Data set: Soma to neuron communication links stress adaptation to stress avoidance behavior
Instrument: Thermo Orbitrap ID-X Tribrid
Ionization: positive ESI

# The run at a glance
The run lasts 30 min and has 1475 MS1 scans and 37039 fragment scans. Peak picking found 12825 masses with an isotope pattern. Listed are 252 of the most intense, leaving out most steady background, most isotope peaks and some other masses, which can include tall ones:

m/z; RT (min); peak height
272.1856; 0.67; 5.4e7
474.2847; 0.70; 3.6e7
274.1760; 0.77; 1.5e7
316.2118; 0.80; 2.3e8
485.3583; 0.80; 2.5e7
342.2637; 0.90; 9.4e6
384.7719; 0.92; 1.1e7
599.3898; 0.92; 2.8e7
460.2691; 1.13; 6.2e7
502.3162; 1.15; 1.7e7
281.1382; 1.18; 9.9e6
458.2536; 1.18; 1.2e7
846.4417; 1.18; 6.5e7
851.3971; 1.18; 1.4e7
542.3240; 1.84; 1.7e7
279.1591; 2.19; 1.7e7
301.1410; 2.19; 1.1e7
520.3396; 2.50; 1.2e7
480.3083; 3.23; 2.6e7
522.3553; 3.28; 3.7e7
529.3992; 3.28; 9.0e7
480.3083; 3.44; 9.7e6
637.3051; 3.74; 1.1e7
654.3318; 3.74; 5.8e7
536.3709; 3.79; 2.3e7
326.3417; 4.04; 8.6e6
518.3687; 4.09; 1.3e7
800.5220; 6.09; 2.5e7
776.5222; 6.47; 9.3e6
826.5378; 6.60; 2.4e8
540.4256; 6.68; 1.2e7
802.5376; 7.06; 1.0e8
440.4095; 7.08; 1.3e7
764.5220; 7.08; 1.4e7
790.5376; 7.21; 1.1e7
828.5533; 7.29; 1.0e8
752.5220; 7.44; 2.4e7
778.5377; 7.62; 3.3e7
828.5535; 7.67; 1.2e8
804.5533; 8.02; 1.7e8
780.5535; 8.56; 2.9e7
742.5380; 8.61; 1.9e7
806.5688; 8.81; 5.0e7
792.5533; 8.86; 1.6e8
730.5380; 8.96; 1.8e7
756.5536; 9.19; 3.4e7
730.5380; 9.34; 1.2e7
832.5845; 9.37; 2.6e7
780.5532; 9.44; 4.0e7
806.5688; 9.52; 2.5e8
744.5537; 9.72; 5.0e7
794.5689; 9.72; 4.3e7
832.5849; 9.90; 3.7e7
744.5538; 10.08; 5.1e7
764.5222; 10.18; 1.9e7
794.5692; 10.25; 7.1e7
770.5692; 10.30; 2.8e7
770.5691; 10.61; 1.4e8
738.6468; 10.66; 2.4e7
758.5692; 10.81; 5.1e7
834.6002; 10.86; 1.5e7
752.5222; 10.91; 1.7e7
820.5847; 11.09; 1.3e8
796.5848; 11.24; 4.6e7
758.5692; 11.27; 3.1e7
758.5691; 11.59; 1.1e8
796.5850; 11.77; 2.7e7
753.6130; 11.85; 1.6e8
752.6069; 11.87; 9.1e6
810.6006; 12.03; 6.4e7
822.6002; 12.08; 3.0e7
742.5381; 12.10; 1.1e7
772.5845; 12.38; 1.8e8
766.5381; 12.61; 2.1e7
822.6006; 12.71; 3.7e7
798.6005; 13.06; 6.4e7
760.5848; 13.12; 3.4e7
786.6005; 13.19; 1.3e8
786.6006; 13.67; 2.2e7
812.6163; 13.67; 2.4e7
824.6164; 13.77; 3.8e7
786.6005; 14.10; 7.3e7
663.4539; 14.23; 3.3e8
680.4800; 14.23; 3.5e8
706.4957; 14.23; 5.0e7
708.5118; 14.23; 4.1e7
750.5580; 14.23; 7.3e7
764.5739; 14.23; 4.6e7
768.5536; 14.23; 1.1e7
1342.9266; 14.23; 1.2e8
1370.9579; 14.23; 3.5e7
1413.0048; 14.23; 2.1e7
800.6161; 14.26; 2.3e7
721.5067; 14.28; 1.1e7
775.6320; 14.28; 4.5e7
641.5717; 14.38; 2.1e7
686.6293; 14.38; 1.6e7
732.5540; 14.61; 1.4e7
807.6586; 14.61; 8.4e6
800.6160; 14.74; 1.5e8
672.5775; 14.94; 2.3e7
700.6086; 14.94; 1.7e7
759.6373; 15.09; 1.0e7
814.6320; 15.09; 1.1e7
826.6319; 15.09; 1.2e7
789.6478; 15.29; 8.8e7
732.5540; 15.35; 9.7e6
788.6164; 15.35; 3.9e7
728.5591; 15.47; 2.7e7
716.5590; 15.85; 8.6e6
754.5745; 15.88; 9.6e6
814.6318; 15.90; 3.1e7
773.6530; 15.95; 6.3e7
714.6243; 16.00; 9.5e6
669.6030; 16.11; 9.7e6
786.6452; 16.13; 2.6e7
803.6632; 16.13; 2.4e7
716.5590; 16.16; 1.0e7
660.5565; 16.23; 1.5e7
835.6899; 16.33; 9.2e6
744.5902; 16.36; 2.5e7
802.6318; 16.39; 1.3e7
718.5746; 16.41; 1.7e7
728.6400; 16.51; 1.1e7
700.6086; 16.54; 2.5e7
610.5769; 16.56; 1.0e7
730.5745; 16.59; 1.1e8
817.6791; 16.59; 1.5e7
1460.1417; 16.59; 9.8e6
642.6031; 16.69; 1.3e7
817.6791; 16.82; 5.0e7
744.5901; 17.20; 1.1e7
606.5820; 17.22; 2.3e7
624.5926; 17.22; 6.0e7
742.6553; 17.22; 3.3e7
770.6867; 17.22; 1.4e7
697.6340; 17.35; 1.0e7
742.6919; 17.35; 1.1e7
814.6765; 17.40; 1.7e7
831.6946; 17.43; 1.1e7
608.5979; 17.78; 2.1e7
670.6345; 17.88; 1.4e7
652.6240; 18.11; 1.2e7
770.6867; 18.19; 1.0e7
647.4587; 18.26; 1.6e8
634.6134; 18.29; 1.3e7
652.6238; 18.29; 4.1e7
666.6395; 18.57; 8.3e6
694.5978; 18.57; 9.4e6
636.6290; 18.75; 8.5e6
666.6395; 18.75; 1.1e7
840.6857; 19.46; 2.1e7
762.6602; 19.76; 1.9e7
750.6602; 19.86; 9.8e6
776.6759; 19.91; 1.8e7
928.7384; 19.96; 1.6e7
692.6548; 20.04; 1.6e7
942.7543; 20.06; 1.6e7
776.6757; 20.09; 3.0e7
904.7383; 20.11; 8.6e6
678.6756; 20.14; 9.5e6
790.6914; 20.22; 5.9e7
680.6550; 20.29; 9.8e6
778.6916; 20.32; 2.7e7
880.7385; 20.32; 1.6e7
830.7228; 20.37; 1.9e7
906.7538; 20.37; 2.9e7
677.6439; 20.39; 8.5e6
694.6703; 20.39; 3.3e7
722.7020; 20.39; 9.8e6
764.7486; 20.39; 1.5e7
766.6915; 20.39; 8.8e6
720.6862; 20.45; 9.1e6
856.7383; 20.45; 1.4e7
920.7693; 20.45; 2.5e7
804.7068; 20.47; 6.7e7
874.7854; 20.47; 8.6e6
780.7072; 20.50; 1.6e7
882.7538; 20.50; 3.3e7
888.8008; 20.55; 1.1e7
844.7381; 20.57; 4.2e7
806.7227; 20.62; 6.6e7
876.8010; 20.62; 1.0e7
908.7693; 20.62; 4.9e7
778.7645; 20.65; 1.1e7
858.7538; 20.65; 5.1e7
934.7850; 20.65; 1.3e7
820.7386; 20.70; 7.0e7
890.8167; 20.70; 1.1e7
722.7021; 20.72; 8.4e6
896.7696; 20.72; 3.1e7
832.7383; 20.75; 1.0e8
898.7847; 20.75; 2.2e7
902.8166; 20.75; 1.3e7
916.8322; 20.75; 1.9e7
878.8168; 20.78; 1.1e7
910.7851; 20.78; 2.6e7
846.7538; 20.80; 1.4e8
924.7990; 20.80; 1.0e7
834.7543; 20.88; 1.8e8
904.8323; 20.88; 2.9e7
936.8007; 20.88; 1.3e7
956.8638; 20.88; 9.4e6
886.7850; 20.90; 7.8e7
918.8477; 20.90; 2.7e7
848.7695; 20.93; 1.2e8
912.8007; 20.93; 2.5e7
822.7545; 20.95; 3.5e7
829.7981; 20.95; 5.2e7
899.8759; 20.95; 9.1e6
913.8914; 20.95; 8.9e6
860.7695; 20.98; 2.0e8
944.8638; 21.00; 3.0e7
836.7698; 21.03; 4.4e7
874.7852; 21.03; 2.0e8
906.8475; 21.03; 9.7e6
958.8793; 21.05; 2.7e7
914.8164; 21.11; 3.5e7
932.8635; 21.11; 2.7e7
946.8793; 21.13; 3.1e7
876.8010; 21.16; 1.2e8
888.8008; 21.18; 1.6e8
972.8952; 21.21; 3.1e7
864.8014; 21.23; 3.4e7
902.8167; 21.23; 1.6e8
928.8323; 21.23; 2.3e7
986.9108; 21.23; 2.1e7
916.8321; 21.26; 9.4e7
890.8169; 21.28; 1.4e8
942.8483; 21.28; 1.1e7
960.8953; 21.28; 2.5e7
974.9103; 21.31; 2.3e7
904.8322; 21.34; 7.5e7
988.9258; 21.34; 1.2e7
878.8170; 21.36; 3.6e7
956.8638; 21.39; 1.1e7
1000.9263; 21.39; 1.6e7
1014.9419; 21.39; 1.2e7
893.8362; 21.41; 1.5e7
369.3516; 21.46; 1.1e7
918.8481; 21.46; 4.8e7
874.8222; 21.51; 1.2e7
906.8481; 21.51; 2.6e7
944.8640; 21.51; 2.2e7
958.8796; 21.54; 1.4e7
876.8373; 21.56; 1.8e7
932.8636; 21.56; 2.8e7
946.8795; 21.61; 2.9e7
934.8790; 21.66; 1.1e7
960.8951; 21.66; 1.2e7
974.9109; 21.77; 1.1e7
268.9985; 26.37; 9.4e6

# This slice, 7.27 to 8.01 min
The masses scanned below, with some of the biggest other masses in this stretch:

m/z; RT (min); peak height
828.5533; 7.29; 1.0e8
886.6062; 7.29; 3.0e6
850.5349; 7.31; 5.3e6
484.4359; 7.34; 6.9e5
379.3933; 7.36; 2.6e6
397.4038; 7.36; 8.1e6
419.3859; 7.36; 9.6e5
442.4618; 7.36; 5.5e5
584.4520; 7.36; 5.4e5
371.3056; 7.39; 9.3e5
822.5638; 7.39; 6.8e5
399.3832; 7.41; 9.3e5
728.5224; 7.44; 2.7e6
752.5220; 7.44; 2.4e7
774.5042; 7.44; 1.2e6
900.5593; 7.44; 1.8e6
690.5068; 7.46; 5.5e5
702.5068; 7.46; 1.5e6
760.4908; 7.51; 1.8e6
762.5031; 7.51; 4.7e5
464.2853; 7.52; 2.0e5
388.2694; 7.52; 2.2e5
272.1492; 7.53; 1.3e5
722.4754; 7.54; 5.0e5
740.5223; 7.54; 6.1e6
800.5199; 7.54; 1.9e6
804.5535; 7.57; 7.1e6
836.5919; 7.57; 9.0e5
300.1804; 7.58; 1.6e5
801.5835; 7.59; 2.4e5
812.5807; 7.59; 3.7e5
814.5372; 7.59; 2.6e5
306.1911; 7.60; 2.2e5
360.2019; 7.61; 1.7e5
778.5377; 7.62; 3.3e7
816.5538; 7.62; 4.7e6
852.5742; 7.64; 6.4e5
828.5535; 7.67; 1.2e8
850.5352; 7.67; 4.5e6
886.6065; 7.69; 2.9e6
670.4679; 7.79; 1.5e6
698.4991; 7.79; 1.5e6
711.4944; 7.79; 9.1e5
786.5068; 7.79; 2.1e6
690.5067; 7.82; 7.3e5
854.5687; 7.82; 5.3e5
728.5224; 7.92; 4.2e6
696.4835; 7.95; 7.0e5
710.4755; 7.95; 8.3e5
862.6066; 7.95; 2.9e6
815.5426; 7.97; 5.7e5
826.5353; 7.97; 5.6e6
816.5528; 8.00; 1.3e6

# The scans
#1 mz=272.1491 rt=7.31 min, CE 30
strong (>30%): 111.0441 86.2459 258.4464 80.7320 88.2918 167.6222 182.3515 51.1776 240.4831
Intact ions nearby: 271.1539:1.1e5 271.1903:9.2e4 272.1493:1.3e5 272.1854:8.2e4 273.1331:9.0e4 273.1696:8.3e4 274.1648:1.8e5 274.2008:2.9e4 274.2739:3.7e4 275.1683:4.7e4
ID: Tentative composition C13H22NO5+. A better scan would help confirm this. Much of the strong signal is not assigned to this ion.

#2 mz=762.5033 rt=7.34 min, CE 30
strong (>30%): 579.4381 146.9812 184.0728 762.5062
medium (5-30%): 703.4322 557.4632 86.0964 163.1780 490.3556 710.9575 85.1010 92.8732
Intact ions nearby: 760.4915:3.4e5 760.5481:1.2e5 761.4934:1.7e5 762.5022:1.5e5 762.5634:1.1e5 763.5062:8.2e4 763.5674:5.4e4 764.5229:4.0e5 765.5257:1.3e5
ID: Tentative composition C41H74NNaO8P+.
Peak assignments: 85.1010 C6H13+; 86.0964 C5H12N+; 146.9812 C2H5NaO4P+; 490.3556 C30H51O3P+•; 762.5062 precursor

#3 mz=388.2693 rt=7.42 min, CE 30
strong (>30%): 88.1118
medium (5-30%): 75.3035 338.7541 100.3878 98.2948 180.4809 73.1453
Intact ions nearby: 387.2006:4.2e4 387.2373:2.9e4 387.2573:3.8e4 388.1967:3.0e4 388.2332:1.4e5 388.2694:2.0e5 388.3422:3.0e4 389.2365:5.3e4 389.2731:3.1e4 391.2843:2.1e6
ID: Tentative composition C20H38NO6+. A better scan would help confirm this. Much of the strong signal is not assigned to this ion.

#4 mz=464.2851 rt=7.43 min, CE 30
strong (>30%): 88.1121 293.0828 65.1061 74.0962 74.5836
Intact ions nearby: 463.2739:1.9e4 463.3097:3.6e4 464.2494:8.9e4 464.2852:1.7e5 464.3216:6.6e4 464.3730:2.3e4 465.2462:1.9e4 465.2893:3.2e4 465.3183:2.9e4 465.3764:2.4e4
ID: Tentative composition C22H42NO9+. Another ion of the same compound would help confirm this. Much of the strong signal is not assigned to this ion. The spectrum may be mixed.

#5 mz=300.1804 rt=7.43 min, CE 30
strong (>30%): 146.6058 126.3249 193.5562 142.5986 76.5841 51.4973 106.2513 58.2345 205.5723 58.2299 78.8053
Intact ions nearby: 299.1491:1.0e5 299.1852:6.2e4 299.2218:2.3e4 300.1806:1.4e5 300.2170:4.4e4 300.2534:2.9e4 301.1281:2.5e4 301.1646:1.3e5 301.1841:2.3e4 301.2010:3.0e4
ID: Tentative composition C15H26NO5+. A better scan would help confirm this. Much of the strong signal is not assigned to this ion.

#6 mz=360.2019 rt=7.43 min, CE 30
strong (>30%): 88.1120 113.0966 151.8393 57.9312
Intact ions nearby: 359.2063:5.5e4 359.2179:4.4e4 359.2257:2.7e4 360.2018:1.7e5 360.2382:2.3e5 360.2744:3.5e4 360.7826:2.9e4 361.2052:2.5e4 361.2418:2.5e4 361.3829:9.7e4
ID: Tentative composition C17H30NO7+. Another ion of the same compound would help confirm this. Estimated probability 0.65. The spectrum may be mixed.
Peak assignments: 88.1120 C5H14N+; 113.0966 C7H13O+

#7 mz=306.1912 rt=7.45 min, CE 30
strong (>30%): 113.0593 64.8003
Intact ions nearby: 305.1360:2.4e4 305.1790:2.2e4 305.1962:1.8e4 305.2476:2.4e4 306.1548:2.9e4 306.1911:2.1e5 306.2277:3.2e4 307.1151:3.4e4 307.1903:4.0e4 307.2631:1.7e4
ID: Tentative composition C14H28NO6+. A better scan would help confirm this. Estimated probability 0.77.
Peak assignments: 113.0593 C6H9O2+

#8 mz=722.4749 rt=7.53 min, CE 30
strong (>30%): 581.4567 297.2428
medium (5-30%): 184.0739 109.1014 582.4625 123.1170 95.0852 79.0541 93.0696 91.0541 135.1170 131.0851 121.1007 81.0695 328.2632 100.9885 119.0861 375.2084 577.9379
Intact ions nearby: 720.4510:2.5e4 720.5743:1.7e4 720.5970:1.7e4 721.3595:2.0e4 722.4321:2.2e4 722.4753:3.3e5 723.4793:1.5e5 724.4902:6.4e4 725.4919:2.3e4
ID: The ion is C40H69NO8P+. Estimated probability 1.00. Class: Glycerophospholipids.
Peak assignments: 79.0541 C6H7+; 81.0695 C6H9+; 91.0541 C7H7+; 93.0696 C7H9+; 95.0852 C7H11+; 109.1014 C8H13+; 119.0861 C9H11+; 121.1007 C9H13+; 123.1170 C9H15+; 131.0851 C10H11+; 135.1170 C10H15+; 184.0739 C5H15NO4P+; 297.2428 C18H33O3+; 328.2632 C22H34NO+; 375.2084 C22H32O3P+; 581.4567 C38H61O4+

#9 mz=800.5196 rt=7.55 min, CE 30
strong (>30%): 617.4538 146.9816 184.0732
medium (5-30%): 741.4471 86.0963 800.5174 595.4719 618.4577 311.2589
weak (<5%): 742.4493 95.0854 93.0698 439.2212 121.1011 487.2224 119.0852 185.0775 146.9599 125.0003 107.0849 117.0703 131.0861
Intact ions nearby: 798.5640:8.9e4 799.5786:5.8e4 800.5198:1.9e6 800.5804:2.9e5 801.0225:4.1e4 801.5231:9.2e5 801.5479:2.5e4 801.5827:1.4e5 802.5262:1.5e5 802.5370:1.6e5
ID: Ion C44H76NNaO8P+, likely [M+Na]+ of C44H76NO8P; structure open. Estimated probability 0.92. Class: Glycerophospholipids.
Peak assignments: 86.0963 C5H12N+; 146.9816 C2H5NaO4P+; 595.4719 C39H63O4+; 741.4471 C41H67NaO8P+ loss of C3H9N; 800.5174 precursor

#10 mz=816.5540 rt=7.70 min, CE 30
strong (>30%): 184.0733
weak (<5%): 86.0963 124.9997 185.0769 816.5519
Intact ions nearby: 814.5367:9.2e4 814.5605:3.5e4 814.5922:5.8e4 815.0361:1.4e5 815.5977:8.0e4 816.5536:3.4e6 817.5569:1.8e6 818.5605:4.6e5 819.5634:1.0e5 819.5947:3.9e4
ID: Tentative composition C47H79NO8P+.
Peak assignments: 184.0733 C5H15NO4P+; 816.5519 precursor

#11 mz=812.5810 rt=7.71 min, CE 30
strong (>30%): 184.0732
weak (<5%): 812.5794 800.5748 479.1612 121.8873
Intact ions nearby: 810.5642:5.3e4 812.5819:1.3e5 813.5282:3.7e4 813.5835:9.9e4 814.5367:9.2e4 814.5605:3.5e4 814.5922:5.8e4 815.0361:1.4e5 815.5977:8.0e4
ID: Tentative composition C45H83NO9P+.
Peak assignments: 184.0732 C5H15NO4P+; 812.5794 precursor

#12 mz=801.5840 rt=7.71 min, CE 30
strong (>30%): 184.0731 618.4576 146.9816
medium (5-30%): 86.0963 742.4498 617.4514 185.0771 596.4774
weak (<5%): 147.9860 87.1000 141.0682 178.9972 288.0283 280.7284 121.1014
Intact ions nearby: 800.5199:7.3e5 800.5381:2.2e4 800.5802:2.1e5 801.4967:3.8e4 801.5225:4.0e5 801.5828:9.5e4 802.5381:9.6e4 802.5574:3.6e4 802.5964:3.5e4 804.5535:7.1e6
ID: Tentative composition C44H83NO9P+. What was isolated is the M+1 isotope of that ion. The spectrum may be mixed.

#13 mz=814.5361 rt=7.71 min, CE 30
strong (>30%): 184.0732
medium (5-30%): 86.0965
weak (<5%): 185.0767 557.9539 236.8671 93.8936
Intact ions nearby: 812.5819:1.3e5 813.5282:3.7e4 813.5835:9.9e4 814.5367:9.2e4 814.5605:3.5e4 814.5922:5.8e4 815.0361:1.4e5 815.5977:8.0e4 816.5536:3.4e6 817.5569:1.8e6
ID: Tentative composition C47H77NO8P+. The spectrum may be mixed.
Peak assignments: 86.0965 C5H12N+; 184.0732 C5H15NO4P+

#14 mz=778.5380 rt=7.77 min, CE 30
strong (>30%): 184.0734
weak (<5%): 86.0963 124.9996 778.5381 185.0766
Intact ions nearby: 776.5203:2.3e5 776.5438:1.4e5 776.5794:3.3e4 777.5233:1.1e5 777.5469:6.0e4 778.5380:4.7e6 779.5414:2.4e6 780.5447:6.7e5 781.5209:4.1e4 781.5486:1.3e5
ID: Ion C44H77NO8P+, likely [M+H]+ of C44H76NO8P; structure open. Estimated probability 0.97. Class: Glycerophospholipids.
Peak assignments: 184.0734 C5H15NO4P+; 778.5381 precursor

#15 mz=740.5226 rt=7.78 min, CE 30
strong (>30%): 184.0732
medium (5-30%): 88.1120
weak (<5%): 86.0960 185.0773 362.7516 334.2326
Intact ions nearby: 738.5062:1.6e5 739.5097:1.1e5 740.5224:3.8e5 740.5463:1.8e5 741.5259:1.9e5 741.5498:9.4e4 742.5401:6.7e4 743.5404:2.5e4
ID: The ion is C41H75NO8P+. Estimated probability 0.99. Class: Glycerophospholipids.
Peak assignments: 88.1120 C5H14N+; 184.0732 C5H15NO4P+

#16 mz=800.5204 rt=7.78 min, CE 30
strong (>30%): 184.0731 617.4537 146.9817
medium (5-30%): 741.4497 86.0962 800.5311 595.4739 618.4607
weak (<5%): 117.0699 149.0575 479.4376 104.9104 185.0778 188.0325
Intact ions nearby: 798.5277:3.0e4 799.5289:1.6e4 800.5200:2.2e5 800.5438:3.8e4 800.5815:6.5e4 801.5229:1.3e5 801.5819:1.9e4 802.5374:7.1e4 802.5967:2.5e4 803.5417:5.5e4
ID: Comes out with scan 14, and together they fit one molecule, C44H76NO8P, as [M+H]+ there and [M+Na]+ here. That would make the ion C44H76NNaO8P+.
Peak assignments: 86.0962 C5H12N+; 117.0699 C9H9+; 146.9817 C2H5NaO4P+; 149.0575 C7H10NaO2+; 595.4739 C42H61NO+•; 618.4607 C35H66NNaO4P+

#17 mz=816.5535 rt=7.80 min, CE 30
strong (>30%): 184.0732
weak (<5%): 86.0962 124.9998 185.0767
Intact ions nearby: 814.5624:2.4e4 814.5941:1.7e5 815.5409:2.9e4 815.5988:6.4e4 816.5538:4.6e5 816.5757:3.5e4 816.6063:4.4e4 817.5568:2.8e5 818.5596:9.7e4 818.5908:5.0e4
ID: Tentative composition C47H79NO8P+.
Peak assignments: 86.0962 C5H12N+; 184.0732 C5H15NO4P+

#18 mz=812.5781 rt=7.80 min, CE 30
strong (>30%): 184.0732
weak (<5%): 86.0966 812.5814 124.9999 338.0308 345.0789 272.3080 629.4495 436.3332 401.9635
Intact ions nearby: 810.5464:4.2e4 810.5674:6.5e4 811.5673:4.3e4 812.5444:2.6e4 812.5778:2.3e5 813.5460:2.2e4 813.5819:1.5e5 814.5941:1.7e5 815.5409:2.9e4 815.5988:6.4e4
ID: Tentative composition C45H83NO9P+.
Peak assignments: 86.0966 C5H12N+; 184.0732 C5H15NO4P+; 812.5814 precursor

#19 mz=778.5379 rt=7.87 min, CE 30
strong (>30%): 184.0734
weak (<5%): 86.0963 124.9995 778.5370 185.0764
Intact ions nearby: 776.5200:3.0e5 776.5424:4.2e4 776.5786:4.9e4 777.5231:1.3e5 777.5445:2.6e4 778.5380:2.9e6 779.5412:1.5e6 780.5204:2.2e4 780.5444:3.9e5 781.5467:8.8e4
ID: Ion C44H77NO8P+, likely [M+H]+ of C44H76NO8P; structure open. Estimated probability 0.97. Class: Glycerophospholipids.
Peak assignments: 184.0734 C5H15NO4P+; 778.5370 precursor

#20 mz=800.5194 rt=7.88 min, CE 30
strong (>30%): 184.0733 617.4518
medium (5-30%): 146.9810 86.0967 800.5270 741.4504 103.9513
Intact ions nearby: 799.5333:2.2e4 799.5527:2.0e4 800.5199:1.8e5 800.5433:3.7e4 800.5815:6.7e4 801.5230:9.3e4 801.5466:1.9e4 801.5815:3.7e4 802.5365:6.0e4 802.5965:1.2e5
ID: Comes out with scan 14, and the two masses fit one molecule, C44H76NO8P, as [M+H]+ there and [M+Na]+ here. The ion is then C44H76NNaO8P+.
Peak assignments: 86.0967 C5H12N+; 146.9810 C2H5NaO4P+; 800.5270 precursor

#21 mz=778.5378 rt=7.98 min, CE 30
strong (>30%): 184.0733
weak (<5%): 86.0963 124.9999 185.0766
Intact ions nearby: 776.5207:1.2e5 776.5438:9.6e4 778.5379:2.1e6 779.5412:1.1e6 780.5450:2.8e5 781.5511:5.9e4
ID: Ion C44H77NO8P+, likely [M+H]+ of C44H76NO8P; structure open. Estimated probability 0.97. Class: Glycerophospholipids.
Peak assignments: 184.0733 C5H15NO4P+

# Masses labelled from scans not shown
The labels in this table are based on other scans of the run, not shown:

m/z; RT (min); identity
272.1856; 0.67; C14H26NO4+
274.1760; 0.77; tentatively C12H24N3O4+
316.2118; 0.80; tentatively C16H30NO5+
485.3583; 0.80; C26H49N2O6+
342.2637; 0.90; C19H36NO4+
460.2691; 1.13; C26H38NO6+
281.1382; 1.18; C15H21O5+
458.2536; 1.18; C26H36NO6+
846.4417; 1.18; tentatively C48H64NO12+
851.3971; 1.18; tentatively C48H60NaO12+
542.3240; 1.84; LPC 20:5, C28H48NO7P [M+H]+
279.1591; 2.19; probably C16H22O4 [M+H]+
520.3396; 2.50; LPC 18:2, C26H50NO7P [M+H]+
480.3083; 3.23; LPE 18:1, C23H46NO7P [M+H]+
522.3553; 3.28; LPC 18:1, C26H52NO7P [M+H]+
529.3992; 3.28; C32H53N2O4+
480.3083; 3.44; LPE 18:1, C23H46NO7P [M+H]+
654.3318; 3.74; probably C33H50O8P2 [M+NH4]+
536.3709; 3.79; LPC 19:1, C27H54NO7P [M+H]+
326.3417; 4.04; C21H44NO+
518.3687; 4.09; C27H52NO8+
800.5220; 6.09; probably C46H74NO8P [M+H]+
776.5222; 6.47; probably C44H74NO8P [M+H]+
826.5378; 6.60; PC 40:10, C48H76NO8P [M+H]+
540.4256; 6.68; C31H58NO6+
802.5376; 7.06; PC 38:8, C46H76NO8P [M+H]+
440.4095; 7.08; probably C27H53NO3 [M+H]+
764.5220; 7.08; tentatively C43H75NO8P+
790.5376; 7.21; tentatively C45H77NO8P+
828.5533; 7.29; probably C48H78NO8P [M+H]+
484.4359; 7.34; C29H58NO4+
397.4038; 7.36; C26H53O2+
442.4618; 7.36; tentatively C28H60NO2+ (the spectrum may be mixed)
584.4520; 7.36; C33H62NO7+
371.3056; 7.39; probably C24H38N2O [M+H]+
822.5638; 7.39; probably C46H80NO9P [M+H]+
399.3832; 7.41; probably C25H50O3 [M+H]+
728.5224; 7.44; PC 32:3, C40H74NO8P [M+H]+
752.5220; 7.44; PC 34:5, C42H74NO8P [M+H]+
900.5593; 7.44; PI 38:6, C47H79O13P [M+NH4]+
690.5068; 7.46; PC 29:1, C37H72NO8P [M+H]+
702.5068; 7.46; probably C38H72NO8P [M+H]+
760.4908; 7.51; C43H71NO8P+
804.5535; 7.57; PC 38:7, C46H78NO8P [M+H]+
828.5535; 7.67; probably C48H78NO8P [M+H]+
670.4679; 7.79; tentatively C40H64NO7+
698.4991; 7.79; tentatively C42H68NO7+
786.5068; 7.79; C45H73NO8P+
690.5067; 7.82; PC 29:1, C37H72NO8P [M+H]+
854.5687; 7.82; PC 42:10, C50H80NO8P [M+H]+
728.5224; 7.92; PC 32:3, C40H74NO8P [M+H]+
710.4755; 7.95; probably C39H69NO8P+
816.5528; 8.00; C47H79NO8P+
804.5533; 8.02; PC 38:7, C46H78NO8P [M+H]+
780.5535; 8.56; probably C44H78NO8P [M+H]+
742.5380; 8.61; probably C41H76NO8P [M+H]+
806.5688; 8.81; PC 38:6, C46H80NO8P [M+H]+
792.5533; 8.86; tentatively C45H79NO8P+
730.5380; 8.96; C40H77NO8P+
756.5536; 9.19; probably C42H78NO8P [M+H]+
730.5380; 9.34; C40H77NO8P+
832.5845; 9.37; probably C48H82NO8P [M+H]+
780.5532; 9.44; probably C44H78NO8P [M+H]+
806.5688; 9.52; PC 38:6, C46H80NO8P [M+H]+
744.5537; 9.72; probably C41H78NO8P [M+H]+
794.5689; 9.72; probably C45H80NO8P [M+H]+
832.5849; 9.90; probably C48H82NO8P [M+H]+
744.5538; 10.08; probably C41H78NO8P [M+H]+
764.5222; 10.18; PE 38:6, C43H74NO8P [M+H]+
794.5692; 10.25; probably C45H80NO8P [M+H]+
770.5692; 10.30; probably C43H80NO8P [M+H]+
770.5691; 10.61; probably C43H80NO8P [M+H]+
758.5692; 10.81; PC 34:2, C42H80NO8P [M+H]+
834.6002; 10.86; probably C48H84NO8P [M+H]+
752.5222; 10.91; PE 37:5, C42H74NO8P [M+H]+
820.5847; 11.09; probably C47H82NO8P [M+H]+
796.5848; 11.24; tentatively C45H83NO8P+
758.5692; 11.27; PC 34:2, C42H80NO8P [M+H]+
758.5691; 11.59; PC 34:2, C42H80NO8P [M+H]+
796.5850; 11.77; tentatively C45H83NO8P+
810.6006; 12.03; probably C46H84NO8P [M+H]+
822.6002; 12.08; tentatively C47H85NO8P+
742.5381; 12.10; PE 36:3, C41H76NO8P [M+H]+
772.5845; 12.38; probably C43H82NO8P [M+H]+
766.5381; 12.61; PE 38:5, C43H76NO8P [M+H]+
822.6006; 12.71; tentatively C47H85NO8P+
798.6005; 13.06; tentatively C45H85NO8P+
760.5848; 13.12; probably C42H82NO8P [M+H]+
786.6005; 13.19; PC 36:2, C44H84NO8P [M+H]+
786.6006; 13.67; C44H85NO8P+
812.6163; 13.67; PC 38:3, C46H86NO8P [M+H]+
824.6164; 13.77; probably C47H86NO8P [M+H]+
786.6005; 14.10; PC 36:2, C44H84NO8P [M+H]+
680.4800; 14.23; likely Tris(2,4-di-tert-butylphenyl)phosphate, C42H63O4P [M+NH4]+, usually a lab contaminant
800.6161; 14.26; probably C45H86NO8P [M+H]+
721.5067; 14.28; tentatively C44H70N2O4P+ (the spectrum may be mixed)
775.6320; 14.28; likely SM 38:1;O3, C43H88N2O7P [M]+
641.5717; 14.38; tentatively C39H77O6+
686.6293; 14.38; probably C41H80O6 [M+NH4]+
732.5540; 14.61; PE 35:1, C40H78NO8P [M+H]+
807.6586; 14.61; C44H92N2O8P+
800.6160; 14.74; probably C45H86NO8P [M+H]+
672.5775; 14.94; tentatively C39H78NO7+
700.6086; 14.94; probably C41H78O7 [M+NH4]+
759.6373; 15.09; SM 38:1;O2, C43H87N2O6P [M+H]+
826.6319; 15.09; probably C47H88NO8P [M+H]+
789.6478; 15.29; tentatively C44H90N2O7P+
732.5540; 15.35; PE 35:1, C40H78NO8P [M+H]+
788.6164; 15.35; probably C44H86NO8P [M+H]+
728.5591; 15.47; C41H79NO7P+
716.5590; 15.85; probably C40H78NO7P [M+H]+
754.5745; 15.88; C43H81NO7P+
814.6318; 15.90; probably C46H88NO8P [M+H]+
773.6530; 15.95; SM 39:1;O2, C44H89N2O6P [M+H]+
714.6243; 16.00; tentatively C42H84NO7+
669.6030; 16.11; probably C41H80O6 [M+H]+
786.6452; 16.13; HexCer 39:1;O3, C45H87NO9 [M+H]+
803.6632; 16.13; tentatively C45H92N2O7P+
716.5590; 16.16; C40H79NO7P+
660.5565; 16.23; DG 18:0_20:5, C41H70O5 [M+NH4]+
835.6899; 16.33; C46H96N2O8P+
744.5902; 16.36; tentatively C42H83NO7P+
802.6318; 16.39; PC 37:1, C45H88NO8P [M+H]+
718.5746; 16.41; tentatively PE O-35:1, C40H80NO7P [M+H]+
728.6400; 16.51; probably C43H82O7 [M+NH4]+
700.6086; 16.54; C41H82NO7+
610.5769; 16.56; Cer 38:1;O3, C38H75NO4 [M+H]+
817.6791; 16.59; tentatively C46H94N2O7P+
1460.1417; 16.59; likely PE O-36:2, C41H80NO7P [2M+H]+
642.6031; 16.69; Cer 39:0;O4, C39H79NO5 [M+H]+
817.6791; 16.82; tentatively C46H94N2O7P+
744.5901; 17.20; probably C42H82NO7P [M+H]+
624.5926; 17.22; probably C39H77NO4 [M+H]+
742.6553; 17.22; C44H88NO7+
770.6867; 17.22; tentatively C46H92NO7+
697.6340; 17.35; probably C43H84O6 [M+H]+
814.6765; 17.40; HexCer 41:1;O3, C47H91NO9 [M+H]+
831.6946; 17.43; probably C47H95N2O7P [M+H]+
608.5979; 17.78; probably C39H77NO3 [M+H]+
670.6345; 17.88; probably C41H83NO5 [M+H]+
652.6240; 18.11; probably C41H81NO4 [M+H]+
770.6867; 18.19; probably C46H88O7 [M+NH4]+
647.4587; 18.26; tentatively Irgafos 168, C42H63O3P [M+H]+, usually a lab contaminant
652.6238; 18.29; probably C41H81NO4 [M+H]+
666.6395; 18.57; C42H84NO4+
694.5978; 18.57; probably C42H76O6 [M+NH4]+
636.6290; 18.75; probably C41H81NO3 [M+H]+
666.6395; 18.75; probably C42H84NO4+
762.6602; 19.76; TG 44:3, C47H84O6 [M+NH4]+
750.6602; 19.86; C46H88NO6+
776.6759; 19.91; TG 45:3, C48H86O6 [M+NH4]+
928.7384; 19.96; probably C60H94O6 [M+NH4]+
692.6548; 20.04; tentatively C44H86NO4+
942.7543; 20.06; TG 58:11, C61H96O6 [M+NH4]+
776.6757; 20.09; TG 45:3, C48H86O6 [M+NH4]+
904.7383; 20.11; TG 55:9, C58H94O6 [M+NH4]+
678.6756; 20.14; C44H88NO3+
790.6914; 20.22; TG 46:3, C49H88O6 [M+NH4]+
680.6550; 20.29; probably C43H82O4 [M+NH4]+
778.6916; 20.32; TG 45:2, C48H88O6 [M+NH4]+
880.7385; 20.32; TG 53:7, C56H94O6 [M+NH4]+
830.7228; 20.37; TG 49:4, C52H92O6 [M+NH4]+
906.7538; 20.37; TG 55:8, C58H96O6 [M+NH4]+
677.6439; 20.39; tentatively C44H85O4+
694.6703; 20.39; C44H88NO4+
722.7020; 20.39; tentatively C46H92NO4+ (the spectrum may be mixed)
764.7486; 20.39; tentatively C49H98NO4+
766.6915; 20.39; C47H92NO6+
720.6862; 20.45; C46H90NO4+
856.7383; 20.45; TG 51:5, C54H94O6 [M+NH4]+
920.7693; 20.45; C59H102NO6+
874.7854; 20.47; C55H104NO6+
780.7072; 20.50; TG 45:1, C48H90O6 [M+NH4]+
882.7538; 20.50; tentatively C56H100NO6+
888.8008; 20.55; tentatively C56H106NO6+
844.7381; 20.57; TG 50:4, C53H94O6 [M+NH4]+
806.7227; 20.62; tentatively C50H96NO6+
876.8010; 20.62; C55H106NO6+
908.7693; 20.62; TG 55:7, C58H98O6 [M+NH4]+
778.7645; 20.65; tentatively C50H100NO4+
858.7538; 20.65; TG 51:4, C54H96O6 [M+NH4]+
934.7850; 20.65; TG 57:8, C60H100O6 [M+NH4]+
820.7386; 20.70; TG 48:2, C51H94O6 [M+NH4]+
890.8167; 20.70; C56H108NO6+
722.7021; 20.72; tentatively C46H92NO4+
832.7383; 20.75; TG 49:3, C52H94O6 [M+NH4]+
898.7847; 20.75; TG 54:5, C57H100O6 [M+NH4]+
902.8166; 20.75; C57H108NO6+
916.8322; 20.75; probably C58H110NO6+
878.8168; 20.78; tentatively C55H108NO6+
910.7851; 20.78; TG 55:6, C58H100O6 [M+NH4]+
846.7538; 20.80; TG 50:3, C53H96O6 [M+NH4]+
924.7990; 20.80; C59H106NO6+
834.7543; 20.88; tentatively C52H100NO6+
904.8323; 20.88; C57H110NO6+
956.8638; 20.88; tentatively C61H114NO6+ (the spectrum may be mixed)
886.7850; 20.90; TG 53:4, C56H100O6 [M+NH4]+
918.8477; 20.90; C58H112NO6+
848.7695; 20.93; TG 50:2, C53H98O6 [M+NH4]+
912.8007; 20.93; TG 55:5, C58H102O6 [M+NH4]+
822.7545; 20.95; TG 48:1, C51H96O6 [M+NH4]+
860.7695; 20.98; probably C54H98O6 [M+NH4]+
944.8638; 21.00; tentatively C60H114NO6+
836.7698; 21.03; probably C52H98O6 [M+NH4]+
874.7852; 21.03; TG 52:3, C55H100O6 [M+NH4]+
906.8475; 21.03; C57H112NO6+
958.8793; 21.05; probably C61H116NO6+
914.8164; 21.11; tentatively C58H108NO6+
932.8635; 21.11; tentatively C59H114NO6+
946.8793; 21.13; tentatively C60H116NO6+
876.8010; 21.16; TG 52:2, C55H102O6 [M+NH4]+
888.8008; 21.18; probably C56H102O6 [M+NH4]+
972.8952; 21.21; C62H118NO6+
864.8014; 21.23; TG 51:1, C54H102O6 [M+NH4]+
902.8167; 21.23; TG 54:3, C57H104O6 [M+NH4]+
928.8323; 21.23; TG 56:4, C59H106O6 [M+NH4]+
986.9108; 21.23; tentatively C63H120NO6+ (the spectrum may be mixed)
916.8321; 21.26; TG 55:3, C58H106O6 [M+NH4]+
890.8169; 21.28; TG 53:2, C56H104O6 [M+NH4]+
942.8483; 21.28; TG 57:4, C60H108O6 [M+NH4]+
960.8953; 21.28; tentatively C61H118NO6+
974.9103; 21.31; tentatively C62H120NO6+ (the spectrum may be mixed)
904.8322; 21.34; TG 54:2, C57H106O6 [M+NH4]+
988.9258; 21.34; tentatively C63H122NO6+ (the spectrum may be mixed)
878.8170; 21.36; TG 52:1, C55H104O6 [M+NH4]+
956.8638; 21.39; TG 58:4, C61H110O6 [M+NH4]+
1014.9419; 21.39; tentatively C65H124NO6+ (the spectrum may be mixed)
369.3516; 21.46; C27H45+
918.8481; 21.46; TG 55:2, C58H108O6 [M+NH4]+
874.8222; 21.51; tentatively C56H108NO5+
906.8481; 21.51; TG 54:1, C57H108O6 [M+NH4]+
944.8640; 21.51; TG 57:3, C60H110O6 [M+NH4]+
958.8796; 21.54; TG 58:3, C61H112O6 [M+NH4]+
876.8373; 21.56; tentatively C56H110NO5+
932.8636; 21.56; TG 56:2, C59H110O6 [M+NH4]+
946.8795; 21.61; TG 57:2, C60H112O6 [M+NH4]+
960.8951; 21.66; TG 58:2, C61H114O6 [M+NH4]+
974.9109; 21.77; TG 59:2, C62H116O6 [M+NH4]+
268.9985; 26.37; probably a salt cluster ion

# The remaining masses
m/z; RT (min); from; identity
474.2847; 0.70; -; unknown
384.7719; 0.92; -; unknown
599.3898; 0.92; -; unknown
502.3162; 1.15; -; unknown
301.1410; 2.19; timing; probably [M+Na]+ of the molecule that gives 279.1591 (C16H22O4)
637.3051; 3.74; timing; probably [M+H]+ of the molecule that gives 654.3318 (C33H50O8P2)
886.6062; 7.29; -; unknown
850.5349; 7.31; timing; probably [M+Na]+ of the molecule that gives 828.5533 (C48H78NO8P)
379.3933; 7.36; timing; probably [M+H-H2O]+ of the molecule that gives 397.4038 (C26H52O2)
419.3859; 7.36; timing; probably [M+Na]+ of the molecule that gives 397.4038 (C26H52O2)
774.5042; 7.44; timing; probably [M+Na]+ of the molecule that gives 752.5220 (PC 34:5)
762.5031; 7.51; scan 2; tentatively C41H74NNaO8P+
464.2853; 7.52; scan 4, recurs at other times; tentatively C22H42NO9+ (the spectrum may be mixed) (perhaps background, or a peak's tail)
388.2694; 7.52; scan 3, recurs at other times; tentatively C20H38NO6+ (the spectrum may be mixed) (perhaps background, or a peak's tail)
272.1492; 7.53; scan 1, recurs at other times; tentatively C13H22NO5+ (the spectrum may be mixed) (perhaps background, or a peak's tail)
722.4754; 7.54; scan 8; C40H69NO8P+
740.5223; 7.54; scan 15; C41H75NO8P+
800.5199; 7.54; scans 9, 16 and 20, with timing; probably [M+Na]+ of the molecule that gives 778.5377 (C44H76NO8P)
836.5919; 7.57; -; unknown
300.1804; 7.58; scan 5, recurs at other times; tentatively C15H26NO5+ (the spectrum may be mixed) (perhaps background, or a peak's tail)
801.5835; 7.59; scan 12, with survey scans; probably an isotope peak of 800.5802
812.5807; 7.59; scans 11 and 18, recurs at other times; tentatively C45H83NO9P+ (perhaps background, or a peak's tail)
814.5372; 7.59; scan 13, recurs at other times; tentatively C47H77NO8P+ (the spectrum may be mixed) (perhaps background, or a peak's tail)
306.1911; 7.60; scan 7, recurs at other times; tentatively C14H28NO6+ (perhaps background, or a peak's tail)
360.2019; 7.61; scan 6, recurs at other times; tentatively C17H30NO7+ (the spectrum may be mixed) (perhaps background, or a peak's tail)
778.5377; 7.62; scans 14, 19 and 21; probably C44H76NO8P [M+H]+
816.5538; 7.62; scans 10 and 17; tentatively C47H79NO8P+
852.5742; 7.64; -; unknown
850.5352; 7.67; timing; probably [M+Na]+ of the molecule that gives 828.5535 (C48H78NO8P)
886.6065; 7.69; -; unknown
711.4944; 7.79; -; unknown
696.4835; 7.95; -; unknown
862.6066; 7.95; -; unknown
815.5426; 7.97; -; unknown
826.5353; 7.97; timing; probably [M+Na]+ of the molecule that gives 804.5533 (PC 38:7)
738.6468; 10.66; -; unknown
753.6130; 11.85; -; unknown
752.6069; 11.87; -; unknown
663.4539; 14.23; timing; probably [M+H]+ of the molecule that gives 680.4800 (likely Tris(2,4-di-tert-butylphenyl)phosphate), usually a lab contaminant
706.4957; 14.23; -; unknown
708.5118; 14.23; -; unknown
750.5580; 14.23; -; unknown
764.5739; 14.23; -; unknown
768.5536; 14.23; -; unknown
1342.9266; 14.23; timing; probably [2M+NH4]+ of the molecule that gives 680.4800 (likely Tris(2,4-di-tert-butylphenyl)phosphate), usually a lab contaminant
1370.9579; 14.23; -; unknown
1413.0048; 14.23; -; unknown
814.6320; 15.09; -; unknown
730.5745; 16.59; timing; probably [M+H]+ of the molecule that gives 1460.1417 (likely PE O-36:2)
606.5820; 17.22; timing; probably [M+H-H2O]+ of the molecule that gives 624.5926 (C39H77NO4)
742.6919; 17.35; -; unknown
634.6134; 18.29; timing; probably [M+H-H2O]+ of the molecule that gives 652.6238 (C41H81NO4)
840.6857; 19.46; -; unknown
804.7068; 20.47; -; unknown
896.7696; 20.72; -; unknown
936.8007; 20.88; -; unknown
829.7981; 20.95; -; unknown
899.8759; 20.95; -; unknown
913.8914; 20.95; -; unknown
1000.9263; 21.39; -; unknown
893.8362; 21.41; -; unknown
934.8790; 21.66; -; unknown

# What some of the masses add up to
- At 2.19 min, 2 masses probably come from one molecule, C16H22O4: 279.1591 [M+H]+ and 301.1410 [M+Na]+.
- At 3.74 min, 2 masses probably come from one molecule, C33H50O8P2: 654.3318 [M+NH4]+ and 637.3051 [M+H]+.
- At 7.29 min, 2 masses probably come from one molecule, C48H78NO8P: 828.5533 [M+H]+ and 850.5349 [M+Na]+.
- At 7.36 min, 3 masses probably come from one molecule, C26H52O2: 397.4038 [M+H]+, 419.3859 [M+Na]+ and 379.3933 [M+H-H2O]+.
- At 7.44 min, 2 masses probably come from one molecule, PC 34:5 (C42H74NO8P): 752.5220 [M+H]+ and 774.5042 [M+Na]+.
- At 7.62 min, 2 masses probably come from one molecule, C44H76NO8P: 778.5377 [M+H]+ and 800.5199 [M+Na]+.
- At 7.67 min, 2 masses probably come from one molecule, C48H78NO8P: 828.5535 [M+H]+ and 850.5352 [M+Na]+.
- At 8.02 min, 2 masses probably come from one molecule, PC 38:7 (C46H78NO8P): 804.5533 [M+H]+ and 826.5353 [M+Na]+.
- At 14.23 min, 3 masses probably come from one molecule, likely Tris(2,4-di-tert-butylphenyl)phosphate (C42H63O4P), usually a lab contaminant: 680.4800 [M+NH4]+, 663.4539 [M+H]+ and 1342.9266 [2M+NH4]+.
- At 16.59 min, 2 masses probably come from one molecule, likely PE O-36:2 (C41H80NO7P): 1460.1417 [2M+H]+ and 730.5745 [M+H]+.
- At 17.22 min, 2 masses probably come from one molecule, C39H77NO4: 624.5926 [M+H]+ and 606.5820 [M+H-H2O]+.
- At 18.29 min, 2 masses probably come from one molecule, C41H81NO4: 652.6238 [M+H]+ and 634.6134 [M+H-H2O]+.